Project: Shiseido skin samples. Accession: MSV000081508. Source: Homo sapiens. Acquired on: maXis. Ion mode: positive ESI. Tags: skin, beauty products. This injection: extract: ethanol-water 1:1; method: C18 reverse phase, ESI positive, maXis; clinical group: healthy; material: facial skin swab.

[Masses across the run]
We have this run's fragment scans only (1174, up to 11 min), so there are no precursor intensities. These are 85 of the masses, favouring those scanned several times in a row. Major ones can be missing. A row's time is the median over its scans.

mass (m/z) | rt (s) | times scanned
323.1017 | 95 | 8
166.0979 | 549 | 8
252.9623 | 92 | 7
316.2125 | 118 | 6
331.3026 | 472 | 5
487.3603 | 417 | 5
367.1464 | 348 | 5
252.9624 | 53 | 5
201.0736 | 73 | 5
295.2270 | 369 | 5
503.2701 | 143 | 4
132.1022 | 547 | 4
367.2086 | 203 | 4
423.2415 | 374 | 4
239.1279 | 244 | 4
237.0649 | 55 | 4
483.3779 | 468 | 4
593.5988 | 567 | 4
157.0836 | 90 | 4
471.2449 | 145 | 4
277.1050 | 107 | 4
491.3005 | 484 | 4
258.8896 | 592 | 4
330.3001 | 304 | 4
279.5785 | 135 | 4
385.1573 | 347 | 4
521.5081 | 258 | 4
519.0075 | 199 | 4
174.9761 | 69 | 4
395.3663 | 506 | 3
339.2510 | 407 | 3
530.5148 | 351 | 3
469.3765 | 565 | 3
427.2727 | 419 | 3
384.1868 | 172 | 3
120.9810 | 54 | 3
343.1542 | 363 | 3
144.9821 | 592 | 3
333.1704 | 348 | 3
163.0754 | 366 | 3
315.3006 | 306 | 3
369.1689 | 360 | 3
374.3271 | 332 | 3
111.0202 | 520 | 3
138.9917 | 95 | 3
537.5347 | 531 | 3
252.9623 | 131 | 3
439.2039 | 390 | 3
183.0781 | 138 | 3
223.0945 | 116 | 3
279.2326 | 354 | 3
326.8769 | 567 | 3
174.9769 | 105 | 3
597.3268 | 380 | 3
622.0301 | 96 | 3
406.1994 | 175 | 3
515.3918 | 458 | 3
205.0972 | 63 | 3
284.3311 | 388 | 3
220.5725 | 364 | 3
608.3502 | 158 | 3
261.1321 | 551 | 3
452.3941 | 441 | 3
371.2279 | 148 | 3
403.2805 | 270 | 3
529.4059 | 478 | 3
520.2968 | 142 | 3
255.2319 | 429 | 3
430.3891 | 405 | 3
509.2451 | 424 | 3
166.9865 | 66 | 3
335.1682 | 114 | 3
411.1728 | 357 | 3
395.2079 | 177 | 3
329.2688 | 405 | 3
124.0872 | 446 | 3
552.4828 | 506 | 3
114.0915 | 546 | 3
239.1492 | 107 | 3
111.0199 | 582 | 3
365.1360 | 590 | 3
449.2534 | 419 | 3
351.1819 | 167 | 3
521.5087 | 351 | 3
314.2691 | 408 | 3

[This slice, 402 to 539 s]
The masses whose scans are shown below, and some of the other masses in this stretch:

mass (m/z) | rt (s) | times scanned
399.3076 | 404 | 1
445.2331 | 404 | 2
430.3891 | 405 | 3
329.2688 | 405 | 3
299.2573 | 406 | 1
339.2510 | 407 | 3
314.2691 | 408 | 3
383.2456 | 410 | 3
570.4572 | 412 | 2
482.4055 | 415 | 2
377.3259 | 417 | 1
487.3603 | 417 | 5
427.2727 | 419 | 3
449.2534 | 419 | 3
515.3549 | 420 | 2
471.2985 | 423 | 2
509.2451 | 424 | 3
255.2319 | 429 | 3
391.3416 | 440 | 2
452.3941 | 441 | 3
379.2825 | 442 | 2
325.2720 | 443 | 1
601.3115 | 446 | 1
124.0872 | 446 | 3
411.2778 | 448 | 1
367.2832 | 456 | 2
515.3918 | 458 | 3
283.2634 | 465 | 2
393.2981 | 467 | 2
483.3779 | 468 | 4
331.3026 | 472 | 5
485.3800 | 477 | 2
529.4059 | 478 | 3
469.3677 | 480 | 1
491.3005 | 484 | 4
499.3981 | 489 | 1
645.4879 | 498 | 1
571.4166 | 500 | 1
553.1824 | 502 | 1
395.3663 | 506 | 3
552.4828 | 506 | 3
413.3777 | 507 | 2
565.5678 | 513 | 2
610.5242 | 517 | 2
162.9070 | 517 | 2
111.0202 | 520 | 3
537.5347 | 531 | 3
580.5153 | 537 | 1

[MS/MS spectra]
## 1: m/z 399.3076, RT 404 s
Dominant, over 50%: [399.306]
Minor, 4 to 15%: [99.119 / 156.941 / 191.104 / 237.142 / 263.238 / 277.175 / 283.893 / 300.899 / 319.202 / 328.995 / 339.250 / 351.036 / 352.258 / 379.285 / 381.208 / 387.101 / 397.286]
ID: Ion formula probably C21H44NaO5+. This ion alone may not settle the call.

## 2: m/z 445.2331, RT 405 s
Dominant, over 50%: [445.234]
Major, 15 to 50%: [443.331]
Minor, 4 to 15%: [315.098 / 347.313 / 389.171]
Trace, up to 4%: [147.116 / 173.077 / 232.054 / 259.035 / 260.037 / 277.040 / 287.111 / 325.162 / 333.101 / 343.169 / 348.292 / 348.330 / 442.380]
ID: Ion formula probably C20H39NaO7P+. This scan alone may not settle the call. (p = 0.88).
Peak formulas, by exact mass:
  m/z 445.234 C20H39NaO7P+ precursor
  m/z 389.171 C16H31NaO7P+
  m/z 315.098 C12H21NaO6P+
  m/z 259.035 C8H13NaO6P+
  m/z 173.077 C6H14NaO4+

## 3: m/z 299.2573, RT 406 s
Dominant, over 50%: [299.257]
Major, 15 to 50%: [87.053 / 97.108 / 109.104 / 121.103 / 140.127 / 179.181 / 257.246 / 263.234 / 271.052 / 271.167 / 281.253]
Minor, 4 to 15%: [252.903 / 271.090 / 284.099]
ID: Ion formula probably C18H35O3+.

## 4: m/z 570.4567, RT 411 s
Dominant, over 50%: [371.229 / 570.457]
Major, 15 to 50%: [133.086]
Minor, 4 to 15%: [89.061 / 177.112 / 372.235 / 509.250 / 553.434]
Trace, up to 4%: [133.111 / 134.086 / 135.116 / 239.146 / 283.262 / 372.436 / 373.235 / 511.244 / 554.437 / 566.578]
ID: Ion formula probably C29H64NO9+. (p = 0.65).
Peak formulas, by exact mass:
  m/z 570.457 C29H64NO9+ precursor
  m/z 553.434 C29H61O9+
  m/z 371.229 C16H35O9+
  m/z 177.112 C8H17O4+
  m/z 133.086 C6H13O3+
  m/z 89.061 C4H9O2+
Candidates for C29H60O9 [M+NH4]+, with the chance of each:
  26% CCCCCCCCCCCC(C)OCCOCCOCCOCCOCCOCCOCCOCCO
  3% CCCCCCCCCCC(CC)OCCOCCOCCOCCOCCOCCOCCOCCO (in silico)
  71% other

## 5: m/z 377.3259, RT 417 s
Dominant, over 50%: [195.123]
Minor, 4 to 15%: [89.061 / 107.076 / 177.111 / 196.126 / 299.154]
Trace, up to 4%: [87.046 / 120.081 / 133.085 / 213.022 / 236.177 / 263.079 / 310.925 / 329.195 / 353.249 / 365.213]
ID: [M+H]+ of C21H44O5; a weak lead is 2-[2-[2-(2-tridecoxyethoxy)ethoxy]ethoxy]ethanol, CCCCCCCCCCCCCOCCOCCOCCOCCO or something close to it. (p = 0.54).
Peak formulas, by exact mass:
  m/z 195.123 C8H19O5+

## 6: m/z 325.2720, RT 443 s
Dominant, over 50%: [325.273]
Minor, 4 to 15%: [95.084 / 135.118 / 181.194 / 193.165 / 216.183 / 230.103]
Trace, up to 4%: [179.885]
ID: Ion formula probably C20H37O3+. May be an in-source fragment.

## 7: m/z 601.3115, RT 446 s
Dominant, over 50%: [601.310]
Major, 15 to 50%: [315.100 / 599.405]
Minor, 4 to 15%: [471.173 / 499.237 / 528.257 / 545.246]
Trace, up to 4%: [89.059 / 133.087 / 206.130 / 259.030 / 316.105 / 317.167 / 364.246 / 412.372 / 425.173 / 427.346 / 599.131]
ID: Neutral losses: C4H8 to 545.246. By mass alone: 89.059 C4H9O2+. No formula scored well. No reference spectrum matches.

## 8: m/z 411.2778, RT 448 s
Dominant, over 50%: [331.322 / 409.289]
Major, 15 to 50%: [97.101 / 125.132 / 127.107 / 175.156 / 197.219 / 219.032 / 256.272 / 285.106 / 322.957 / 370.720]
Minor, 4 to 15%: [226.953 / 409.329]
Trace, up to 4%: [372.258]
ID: Neutral losses: SO3 to 331.322. By mass alone: 125.132 C9H17+, 97.101 C7H13+. No formula scored well. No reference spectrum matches.

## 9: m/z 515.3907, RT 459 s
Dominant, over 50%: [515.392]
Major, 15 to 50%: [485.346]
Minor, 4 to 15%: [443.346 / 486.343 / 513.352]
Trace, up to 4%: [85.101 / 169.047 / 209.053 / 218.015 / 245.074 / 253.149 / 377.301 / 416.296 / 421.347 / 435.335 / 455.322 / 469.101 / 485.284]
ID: By mass alone: 85.101 C6H13+. No formula scored well. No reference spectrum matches.

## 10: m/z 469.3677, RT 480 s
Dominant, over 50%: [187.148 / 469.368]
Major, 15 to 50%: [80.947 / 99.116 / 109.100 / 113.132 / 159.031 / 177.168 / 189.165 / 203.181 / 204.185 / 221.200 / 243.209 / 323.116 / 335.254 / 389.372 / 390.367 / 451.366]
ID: Ion formula probably C31H49O3+. This scan alone may not settle the call. Some main peaks are unassigned, so the spectrum may be mixed.

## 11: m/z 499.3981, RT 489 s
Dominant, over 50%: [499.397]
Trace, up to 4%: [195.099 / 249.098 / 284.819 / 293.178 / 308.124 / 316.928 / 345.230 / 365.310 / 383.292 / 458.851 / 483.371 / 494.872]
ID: Ion formula probably C27H56NaO6+. This ion alone may not settle the call.

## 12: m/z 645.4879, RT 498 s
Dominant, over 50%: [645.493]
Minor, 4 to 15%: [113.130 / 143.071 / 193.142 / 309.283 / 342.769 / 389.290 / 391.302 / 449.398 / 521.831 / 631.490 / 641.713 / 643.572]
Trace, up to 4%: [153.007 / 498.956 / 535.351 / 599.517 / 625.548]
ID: Ion formula probably C36H67O9+. What was isolated is the M+2 isotope of that ion.

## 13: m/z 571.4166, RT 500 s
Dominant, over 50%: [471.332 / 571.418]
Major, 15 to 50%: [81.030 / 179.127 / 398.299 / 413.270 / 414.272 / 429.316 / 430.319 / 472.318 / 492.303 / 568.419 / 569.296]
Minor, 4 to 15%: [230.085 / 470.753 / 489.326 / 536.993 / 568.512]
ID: Ion formula probably C30H60NaO8+. This ion alone may not settle the call.

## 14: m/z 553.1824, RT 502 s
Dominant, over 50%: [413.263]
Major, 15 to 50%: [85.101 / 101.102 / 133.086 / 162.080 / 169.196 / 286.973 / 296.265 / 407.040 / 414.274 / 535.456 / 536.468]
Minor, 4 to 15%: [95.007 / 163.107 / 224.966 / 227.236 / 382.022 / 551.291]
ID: By mass alone: 169.196 C12H25+, 85.101 C6H13+. No formula scored well. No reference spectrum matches.

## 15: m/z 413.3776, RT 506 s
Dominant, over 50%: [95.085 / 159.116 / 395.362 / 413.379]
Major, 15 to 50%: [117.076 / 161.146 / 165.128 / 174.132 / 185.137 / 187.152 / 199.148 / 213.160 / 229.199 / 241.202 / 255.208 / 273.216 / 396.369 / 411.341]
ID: Composition C29H49O+; not identified further.

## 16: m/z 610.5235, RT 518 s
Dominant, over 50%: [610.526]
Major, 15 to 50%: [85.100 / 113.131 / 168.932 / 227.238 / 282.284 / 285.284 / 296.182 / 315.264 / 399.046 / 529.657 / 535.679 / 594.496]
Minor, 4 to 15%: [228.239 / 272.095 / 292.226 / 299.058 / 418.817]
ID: By mass alone: 113.131 C8H17+, 85.100 C6H13+. No formula scored well. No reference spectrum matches.

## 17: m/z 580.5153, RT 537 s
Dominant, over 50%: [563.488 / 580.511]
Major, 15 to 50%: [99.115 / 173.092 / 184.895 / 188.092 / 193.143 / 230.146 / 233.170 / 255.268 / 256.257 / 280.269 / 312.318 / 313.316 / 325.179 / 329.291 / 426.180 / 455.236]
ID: Neutral losses: NH3 to 563.488. By mass alone: 99.115 C7H15+. No formula scored well. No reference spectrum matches.

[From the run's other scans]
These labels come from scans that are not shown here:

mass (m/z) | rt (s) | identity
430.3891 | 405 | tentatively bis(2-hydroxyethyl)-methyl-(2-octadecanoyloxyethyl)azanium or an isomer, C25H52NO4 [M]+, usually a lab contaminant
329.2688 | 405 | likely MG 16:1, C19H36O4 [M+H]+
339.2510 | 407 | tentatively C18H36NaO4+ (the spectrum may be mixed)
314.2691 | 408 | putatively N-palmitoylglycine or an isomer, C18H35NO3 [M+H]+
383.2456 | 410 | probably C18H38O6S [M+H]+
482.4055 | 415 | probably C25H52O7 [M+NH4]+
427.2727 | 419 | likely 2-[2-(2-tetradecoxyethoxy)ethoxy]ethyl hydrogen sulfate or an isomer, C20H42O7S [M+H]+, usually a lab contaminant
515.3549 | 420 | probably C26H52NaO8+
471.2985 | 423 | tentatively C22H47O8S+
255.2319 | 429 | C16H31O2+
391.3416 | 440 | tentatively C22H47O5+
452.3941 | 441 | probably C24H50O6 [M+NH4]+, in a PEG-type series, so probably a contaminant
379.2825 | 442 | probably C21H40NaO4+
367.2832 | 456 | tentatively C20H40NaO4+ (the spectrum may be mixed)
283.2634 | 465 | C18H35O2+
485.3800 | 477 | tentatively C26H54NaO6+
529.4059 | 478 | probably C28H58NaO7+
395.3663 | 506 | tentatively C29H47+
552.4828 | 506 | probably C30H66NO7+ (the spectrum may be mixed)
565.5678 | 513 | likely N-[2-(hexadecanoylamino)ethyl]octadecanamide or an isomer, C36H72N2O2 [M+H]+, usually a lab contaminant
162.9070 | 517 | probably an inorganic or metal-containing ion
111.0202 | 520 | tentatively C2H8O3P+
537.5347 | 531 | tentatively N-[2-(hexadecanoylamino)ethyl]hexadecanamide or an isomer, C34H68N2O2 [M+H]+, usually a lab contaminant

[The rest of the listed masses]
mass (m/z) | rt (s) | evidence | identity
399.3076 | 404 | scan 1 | tentatively C21H44NaO5+, in a PEG-type series, so probably a contaminant
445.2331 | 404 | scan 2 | tentatively C20H39NaO7P+
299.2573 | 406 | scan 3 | tentatively C18H35O3+
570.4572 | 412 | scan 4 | tentatively C29H64NO9+
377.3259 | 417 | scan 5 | tentatively 2-[2-[2-(2-tridecoxyethoxy)ethoxy]ethoxy]ethanol or an isomer, C21H44O5 [M+H]+, usually a lab contaminant
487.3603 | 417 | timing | probably [M+Na]+ of the molecule that gives 482.4055 (C25H52O7)
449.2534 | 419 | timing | probably [M+Na]+ of the molecule that gives 427.2727 (C20H42O7S), usually a lab contaminant
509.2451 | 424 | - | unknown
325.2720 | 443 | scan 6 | tentatively C20H37O3+
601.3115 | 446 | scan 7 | unknown
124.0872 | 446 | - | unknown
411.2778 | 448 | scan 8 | unknown
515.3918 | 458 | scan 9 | unknown
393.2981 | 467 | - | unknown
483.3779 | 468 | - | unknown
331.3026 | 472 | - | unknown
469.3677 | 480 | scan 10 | tentatively C31H49O3+ (the spectrum may be mixed)
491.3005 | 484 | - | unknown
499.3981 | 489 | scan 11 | tentatively C27H56NaO6+
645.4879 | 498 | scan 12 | perhaps an isotope peak of C36H67O9+
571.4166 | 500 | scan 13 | tentatively C30H60NaO8+
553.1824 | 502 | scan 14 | unknown
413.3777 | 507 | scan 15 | probably C29H49O+
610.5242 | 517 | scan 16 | unknown
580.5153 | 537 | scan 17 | unknown

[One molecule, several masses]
- At 415 s, 2 masses probably come from one molecule, C25H52O7: 482.4055 [M+NH4]+ and 487.3603 [M+Na]+.
- At 419 s, 2 masses probably come from one molecule, likely 2-[2-(2-tetradecoxyethoxy)ethoxy]ethyl hydrogen sulfate or an isomer (C20H42O7S), usually a lab contaminant: 427.2727 [M+H]+ and 449.2534 [M+Na]+.